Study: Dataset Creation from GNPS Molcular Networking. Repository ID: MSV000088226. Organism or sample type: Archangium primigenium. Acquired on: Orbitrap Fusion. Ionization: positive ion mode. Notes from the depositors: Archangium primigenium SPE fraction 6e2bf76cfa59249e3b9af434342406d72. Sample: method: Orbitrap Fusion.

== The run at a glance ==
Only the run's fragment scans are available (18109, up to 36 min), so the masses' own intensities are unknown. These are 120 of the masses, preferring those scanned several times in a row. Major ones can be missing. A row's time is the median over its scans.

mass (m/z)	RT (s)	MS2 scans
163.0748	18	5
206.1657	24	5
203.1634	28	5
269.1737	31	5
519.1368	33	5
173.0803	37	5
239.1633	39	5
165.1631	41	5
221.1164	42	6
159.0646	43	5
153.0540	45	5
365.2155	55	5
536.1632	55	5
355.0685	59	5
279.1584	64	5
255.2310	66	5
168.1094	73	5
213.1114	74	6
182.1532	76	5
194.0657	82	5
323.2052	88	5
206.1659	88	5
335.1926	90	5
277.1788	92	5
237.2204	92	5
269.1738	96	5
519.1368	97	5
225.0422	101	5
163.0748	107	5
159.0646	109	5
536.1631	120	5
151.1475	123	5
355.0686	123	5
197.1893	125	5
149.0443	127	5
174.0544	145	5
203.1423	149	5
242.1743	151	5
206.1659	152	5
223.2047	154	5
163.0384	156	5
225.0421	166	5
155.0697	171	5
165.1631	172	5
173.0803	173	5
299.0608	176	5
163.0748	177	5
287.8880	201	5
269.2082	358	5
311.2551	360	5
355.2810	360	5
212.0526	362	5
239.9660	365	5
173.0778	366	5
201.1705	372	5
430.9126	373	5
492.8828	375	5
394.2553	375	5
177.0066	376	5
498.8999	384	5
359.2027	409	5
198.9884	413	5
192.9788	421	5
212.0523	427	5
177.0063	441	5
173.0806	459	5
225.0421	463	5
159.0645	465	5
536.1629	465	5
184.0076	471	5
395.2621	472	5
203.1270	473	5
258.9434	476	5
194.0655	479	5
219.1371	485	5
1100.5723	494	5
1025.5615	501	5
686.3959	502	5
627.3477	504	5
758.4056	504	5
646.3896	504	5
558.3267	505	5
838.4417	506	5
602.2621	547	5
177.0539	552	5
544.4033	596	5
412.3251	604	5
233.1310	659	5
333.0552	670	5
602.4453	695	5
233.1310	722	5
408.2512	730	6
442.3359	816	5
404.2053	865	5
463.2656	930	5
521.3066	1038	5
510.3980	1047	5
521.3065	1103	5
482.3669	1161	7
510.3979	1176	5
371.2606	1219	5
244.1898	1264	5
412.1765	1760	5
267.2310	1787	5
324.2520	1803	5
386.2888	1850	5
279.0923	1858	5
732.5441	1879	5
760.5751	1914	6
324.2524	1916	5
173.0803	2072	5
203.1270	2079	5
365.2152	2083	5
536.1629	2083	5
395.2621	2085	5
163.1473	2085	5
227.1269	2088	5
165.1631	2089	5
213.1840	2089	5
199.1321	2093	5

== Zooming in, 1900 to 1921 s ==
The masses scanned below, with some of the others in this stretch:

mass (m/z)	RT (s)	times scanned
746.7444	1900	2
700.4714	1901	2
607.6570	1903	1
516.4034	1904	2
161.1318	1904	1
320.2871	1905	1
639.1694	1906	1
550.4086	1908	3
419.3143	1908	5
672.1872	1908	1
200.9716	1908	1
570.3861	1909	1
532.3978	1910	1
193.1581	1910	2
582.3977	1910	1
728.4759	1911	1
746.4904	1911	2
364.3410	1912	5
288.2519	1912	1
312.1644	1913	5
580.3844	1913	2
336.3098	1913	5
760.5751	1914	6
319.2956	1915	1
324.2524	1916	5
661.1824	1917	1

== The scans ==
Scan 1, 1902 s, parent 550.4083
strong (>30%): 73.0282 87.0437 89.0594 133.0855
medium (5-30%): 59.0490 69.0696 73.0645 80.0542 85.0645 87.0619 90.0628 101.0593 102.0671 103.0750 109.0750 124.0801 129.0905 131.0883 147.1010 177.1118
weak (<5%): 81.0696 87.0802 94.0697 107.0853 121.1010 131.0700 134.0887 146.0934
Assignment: Tentative composition C32H56NO6+. A better scan would help confirm this.
Peak assignments:
- 59.0490 C3H7O+
- 69.0696 C5H9+
- 73.0282 C3H5O2+
- 73.0645 C4H9O+
- 81.0696 C6H9+
- 85.0645 C5H9O+
- 87.0437 C4H7O2+
- 101.0593 C5H9O2+
- 103.0750 C5H11O2+
- 107.0853 C8H11+
- 121.1010 C9H13+
- 129.0905 C7H13O2+
- 131.0700 C6H11O3+
- 147.1010 C7H15O3+

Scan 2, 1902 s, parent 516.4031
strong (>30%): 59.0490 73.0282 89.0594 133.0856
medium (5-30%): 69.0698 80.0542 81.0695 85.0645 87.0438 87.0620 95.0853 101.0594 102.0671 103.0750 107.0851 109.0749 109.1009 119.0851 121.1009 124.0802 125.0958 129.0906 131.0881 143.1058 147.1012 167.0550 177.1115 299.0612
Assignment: Tentative composition C32H54NO4+.
Peak assignments:
- 59.0490 C3H7O+
- 69.0698 C5H9+
- 73.0282 C3H5O2+
- 81.0695 C6H9+
- 85.0645 C5H9O+
- 87.0438 C4H7O2+
- 95.0853 C7H11+
- 101.0594 C5H9O2+
- 103.0750 C5H11O2+
- 107.0851 C8H11+
- 109.1009 C8H13+
- 119.0851 C9H11+
- 121.1009 C9H13+
- 125.0958 C8H13O+
- 129.0906 C7H13O2+
- 143.1058 C8H15O2+
- 147.1012 C7H15O3+

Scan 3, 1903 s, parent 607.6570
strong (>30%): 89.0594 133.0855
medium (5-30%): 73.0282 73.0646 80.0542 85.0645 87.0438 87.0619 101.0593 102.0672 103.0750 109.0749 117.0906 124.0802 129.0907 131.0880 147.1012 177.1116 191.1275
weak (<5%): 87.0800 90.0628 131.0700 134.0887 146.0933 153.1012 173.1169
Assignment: Fragments with one fitting formula: 147.1012 C7H15O3+, 129.0907 C7H13O2+, 117.0906 C6H13O2+, 103.0750 C5H11O2+, 101.0593 C5H9O2+, 89.0594 C4H9O2+, 87.0438 C4H7O2+, 85.0645 C5H9O+, 73.0646 C4H9O+, 73.0282 C3H5O2+. Often a marker: 89.0594 (polyethylene glycol unit); isomers are possible.

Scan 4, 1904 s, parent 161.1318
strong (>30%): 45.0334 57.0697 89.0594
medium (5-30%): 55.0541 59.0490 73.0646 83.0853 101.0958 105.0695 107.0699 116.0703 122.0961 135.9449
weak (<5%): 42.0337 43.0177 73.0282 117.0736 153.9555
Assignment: Composition C12H17+; not identified further. Another ion of the same compound would help confirm this. Some main peaks are unassigned, so the spectrum may be mixed.

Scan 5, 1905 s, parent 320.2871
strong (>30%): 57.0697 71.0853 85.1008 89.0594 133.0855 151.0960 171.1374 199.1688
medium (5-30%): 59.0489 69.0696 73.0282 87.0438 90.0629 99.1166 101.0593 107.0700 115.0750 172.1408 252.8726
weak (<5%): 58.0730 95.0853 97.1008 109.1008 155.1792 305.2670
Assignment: Fragments with one fitting formula: 115.0750 C6H11O2+, 107.0700 C4H11O3+, 101.0593 C5H9O2+, 99.1166 C7H15+, 89.0594 C4H9O2+, 87.0438 C4H7O2+, 85.1008 C6H13+, 73.0282 C3H5O2+, 71.0853 C5H11+, 69.0696 C5H9+, 59.0489 C3H7O+, 57.0697 C4H9+. Often a marker: 89.0594 (polyethylene glycol unit); isomers are possible.

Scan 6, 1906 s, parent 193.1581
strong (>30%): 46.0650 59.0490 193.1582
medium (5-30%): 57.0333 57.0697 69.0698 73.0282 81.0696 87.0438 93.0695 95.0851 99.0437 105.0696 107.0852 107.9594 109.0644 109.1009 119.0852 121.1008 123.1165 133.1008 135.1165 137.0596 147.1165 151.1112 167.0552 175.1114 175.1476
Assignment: Composition C13H21O+; not identified further.
Peak assignments:
- 57.0333 C3H5O+
- 57.0697 C4H9+
- 59.0490 C3H7O+
- 69.0698 C5H9+
- 81.0696 C6H9+
- 93.0695 C7H9+
- 95.0851 C7H11+
- 105.0696 C8H9+
- 107.0852 C8H11+
- 109.0644 C7H9O+
- 109.1009 C8H13+
- 119.0852 C9H11+
- 121.1008 C9H13+
- 123.1165 C9H15+
- 135.1165 C10H15+
- 147.1165 C11H15+
- 151.1112 C10H15O+
- 175.1476 C13H19+
- 193.1582 precursor

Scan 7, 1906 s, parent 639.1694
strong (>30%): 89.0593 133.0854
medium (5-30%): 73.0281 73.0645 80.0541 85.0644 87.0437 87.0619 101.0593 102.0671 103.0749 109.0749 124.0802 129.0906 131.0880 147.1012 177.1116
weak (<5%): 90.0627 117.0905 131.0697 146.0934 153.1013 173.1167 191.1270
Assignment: Fragments with one fitting formula: 147.1012 C7H15O3+, 129.0906 C7H13O2+, 103.0749 C5H11O2+, 101.0593 C5H9O2+, 89.0593 C4H9O2+, 87.0437 C4H7O2+, 85.0644 C5H9O+, 73.0645 C4H9O+, 73.0281 C3H5O2+. Often a marker: 89.0593 (polyethylene glycol unit); isomers are possible. Tentative formulas, best first: C32H31O14+ 0.42; C20H35N2O21+ 0.10.

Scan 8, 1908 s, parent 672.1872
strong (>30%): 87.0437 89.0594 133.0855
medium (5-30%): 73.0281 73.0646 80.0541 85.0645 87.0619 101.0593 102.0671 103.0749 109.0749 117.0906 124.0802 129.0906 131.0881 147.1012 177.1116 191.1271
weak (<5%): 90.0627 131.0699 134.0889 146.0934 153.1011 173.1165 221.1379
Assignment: Fragments with one fitting formula: 147.1012 C7H15O3+, 129.0906 C7H13O2+, 117.0906 C6H13O2+, 103.0749 C5H11O2+, 101.0593 C5H9O2+, 89.0594 C4H9O2+, 87.0437 C4H7O2+, 85.0645 C5H9O+, 73.0646 C4H9O+, 73.0281 C3H5O2+. Often a marker: 89.0594 (polyethylene glycol unit); isomers are possible. Tentative formulas, best first: C30H35NNaO15+ 0.19.

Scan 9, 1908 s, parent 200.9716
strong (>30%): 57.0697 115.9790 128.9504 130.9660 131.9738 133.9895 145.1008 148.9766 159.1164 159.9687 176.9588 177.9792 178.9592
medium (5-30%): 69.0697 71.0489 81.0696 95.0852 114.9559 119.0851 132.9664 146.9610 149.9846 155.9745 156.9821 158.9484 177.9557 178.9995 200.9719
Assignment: Reads as inorganic or metal-containing ion.

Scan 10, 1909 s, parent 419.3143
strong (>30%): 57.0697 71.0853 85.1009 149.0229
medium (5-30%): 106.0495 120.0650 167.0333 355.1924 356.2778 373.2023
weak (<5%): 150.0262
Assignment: Fragments with one fitting formula: 120.0650 C4H10NO3+, 106.0495 C3H8NO3+, 85.1009 C6H13+, 71.0853 C5H11+, 57.0697 C4H9+. Tentative formulas, best first: C26H43O4+ 0.48. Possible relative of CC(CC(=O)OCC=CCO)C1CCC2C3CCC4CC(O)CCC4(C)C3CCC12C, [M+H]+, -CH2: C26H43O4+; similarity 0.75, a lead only.

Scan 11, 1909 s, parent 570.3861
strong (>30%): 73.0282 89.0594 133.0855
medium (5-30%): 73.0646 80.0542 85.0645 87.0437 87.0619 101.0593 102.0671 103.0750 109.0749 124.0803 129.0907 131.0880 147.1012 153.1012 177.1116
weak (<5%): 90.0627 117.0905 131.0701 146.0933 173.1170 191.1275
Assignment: Fragments with one fitting formula: 153.1012 C8H13N2O+, 147.1012 C7H15O3+, 129.0907 C7H13O2+, 103.0750 C5H11O2+, 101.0593 C5H9O2+, 89.0594 C4H9O2+, 87.0437 C4H7O2+, 85.0645 C5H9O+, 73.0646 C4H9O+, 73.0282 C3H5O2+. Often a marker: 89.0594 (polyethylene glycol unit); isomers are possible.

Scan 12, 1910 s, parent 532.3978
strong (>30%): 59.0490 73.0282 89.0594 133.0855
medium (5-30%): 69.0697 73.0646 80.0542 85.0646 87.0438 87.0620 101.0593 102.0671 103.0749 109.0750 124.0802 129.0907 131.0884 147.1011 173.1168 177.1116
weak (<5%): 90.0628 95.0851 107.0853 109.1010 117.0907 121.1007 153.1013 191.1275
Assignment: Fragments with one fitting formula: 173.1168 C9H17O3+, 147.1011 C7H15O3+, 129.0907 C7H13O2+, 103.0749 C5H11O2+, 101.0593 C5H9O2+, 89.0594 C4H9O2+, 87.0438 C4H7O2+, 85.0646 C5H9O+, 73.0646 C4H9O+, 73.0282 C3H5O2+, 69.0697 C5H9+, 59.0490 C3H7O+. Often a marker: 89.0594 (polyethylene glycol unit); isomers are possible.

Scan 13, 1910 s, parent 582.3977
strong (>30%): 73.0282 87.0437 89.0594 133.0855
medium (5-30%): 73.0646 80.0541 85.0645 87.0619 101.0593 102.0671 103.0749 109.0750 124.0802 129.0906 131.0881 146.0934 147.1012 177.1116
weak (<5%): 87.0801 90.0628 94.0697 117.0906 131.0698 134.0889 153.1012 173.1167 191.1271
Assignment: Tentative formulas, best first: C32H56NO8+ 0.58. Under C32H56NO8+: fragments: 191.1271 C9H19O4+, 173.1167 C9H17O3+, 147.1012 C7H15O3+, 131.0698 C6H11O3+, 129.0906 C7H13O2+, 117.0906 C6H13O2+, 103.0749 C5H11O2+, 101.0593 C5H9O2+, 87.0437 C4H7O2+, 85.0645 C5H9O+, 73.0646 C4H9O+, 73.0282 C3H5O2+.

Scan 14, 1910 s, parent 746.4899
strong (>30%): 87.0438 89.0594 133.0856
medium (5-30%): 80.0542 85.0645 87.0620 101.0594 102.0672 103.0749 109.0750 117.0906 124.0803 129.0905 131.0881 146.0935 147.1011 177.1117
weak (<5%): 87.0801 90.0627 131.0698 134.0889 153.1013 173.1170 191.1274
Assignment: Fragments with one fitting formula: 147.1011 C7H15O3+, 129.0905 C7H13O2+, 117.0906 C6H13O2+, 103.0749 C5H11O2+, 101.0594 C5H9O2+, 89.0594 C4H9O2+, 87.0438 C4H7O2+, 85.0645 C5H9O+. Often a marker: 89.0594 (polyethylene glycol unit); isomers are possible.

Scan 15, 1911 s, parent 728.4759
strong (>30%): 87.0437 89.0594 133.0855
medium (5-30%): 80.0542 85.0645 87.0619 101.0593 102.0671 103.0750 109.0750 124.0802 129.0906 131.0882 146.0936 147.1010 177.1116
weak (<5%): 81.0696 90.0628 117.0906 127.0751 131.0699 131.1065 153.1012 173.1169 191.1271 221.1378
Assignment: Fragments with one fitting formula: 147.1010 C7H15O3+, 129.0906 C7H13O2+, 103.0750 C5H11O2+, 101.0593 C5H9O2+, 89.0594 C4H9O2+, 87.0437 C4H7O2+, 85.0645 C5H9O+. Often a marker: 89.0594 (polyethylene glycol unit); isomers are possible. Tentative formulas, best first: C35H70NO14+ 0.39.

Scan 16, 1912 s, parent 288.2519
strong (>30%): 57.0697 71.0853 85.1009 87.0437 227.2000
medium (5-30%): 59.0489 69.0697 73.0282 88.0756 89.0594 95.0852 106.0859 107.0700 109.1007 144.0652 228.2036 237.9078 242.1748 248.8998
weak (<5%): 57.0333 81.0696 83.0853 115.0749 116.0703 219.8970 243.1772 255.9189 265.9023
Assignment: Ion C16H34NO3+, likely [M+H]+ of C16H33NO3; structure open.
Peak assignments:
- 57.0697 C4H9+
- 59.0489 C3H7O+
- 69.0697 C5H9+
- 71.0853 C5H11+
- 73.0282 C3H5O2+
- 83.0853 C6H11+
- 85.1009 C6H13+
- 87.0437 C4H7O2+
- 88.0756 C4H10NO+
- 95.0852 C7H11+
- 106.0859 C4H12NO2+
- 107.0700 C4H11O3+
- 109.1007 C8H13+
- 115.0749 C6H11O2+
- 227.2000 C14H27O2+

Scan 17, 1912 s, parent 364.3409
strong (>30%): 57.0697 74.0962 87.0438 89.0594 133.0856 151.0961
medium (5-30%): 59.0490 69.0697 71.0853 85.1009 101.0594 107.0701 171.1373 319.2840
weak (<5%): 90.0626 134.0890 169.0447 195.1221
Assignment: Tentative composition C20H46NO4+.
Peak assignments:
- 57.0697 C4H9+
- 59.0490 C3H7O+
- 69.0697 C5H9+
- 71.0853 C5H11+
- 85.1009 C6H13+
- 87.0438 C4H7O2+
- 101.0594 C5H9O2+
- 107.0701 C4H11O3+
- 151.0961 C6H15O4+
- 171.1373 C10H19O2+
- 319.2840 C18H39O4+

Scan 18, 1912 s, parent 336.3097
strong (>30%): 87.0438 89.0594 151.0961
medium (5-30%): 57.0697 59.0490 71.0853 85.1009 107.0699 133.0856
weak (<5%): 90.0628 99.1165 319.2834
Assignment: Tentatively Triethylene Glycol Monododecyl Ether, CCCCCCCCCCCCOCCOCCOCCO or a related isomer (C18H38O4, [M+NH4]+). Class: Organooxygen compounds.
Peak assignments:
- 57.0697 C4H9+
- 59.0490 C3H7O+
- 71.0853 C5H11+
- 85.1009 C6H13+
- 87.0438 C4H7O2+
- 107.0699 C4H11O3+
- 151.0961 C6H15O4+

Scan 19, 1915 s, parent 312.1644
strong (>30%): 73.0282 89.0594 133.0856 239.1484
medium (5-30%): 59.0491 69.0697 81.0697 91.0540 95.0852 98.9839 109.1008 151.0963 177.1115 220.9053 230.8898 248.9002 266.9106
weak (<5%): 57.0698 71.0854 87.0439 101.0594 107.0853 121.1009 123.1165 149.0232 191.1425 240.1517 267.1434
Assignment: Ion C12H26NO8+, likely [M+NH4]+ of C12H22O8; structure open.
Chance of each structure for C12H22O8 [M+NH4]+:
- O=COCCOCCOCCOCCOCCOC=O (in silico) (14%)
- O=C(O)CCOCCOCCOCCOCCC(=O)O (7%)
- other (79%)
Peak assignments:
- 57.0698 C4H9+
- 59.0491 C3H7O+
- 69.0697 C5H9+
- 71.0854 C5H11+
- 73.0282 C3H5O2+
- 81.0697 C6H9+
- 87.0439 C4H7O2+
- 89.0594 C4H9O2+
- 91.0540 C7H7+
- 95.0852 C7H11+
- 101.0594 C5H9O2+
- 109.1008 C8H13+
- 149.0232 C8H5O3+
- 151.0963 C6H15O4+
- 177.1115 C8H17O4+
- 239.1484 C10H23O6+
- 267.1434 C11H23O7+

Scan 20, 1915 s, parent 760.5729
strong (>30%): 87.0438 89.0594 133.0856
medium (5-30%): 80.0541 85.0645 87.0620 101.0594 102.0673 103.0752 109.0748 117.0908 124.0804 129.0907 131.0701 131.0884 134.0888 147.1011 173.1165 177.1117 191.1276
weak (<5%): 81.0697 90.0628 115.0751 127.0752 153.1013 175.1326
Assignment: Ion C38H82NO13+, likely [M+NH4]+ of C38H78O13; structure open.
Peak assignments:
- 85.0645 C5H9O+
- 87.0438 C4H7O2+
- 89.0594 C4H9O2+
- 101.0594 C5H9O2+
- 103.0752 C5H11O2+
- 117.0908 C6H13O2+
- 129.0907 C7H13O2+
- 131.0701 C6H11O3+
- 147.1011 C7H15O3+
- 173.1165 C9H17O3+
- 175.1326 C9H19O3+
- 177.1117 C8H17O4+
- 191.1276 C9H19O4+

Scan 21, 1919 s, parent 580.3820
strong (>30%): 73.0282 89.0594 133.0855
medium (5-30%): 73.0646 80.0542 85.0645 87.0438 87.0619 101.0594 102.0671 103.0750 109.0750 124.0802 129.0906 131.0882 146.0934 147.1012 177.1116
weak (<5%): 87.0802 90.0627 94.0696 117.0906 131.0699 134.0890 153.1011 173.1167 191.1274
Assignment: Tentative formulas, best first: C32H54NO8+ 0.52. Under C32H54NO8+: fragment formulas: 191.1274 C9H19O4+, 173.1167 C9H17O3+, 147.1012 C7H15O3+, 129.0906 C7H13O2+, 117.0906 C6H13O2+, 103.0750 C5H11O2+, 101.0594 C5H9O2+, 87.0438 C4H7O2+, 85.0645 C5H9O+, 73.0646 C4H9O+, 73.0282 C3H5O2+.

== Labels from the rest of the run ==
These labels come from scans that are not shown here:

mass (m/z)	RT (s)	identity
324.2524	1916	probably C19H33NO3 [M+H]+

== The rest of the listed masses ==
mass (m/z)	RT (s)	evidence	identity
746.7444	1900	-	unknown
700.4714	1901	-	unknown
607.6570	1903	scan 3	unknown
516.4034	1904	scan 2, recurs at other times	tentatively C32H54NO4+ (perhaps background, or a peak's tail)
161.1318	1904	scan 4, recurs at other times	probably C12H17+ (the spectrum may be mixed) (perhaps background, or a peak's tail)
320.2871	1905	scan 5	unknown
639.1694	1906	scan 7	unknown
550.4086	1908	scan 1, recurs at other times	tentatively C32H56NO6+ (perhaps background, or a peak's tail)
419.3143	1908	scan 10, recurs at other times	unknown (perhaps background, or a peak's tail)
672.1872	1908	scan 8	unknown
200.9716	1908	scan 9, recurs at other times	probably an inorganic or metal-containing ion (perhaps background, or a peak's tail)
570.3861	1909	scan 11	unknown
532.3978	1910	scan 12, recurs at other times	unknown (perhaps background, or a peak's tail)
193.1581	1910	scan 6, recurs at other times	C13H21O+ (perhaps background, or a peak's tail)
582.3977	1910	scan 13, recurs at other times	unknown (perhaps background, or a peak's tail)
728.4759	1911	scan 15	unknown
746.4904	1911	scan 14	unknown
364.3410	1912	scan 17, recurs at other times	tentatively C20H46NO4+ (perhaps background, or a peak's tail)
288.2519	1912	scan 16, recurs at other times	probably C16H33NO3 [M+H]+ (perhaps background, or a peak's tail)
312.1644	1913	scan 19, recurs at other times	probably C12H22O8 [M+NH4]+ (perhaps background, or a peak's tail)
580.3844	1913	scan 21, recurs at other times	unknown (perhaps background, or a peak's tail)
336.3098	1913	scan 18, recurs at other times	tentatively Triethylene Glycol Monododecyl Ether or an isomer, C18H38O4 [M+NH4]+, usually a lab contaminant (perhaps background, or a peak's tail)
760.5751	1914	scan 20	probably C38H78O13 [M+NH4]+
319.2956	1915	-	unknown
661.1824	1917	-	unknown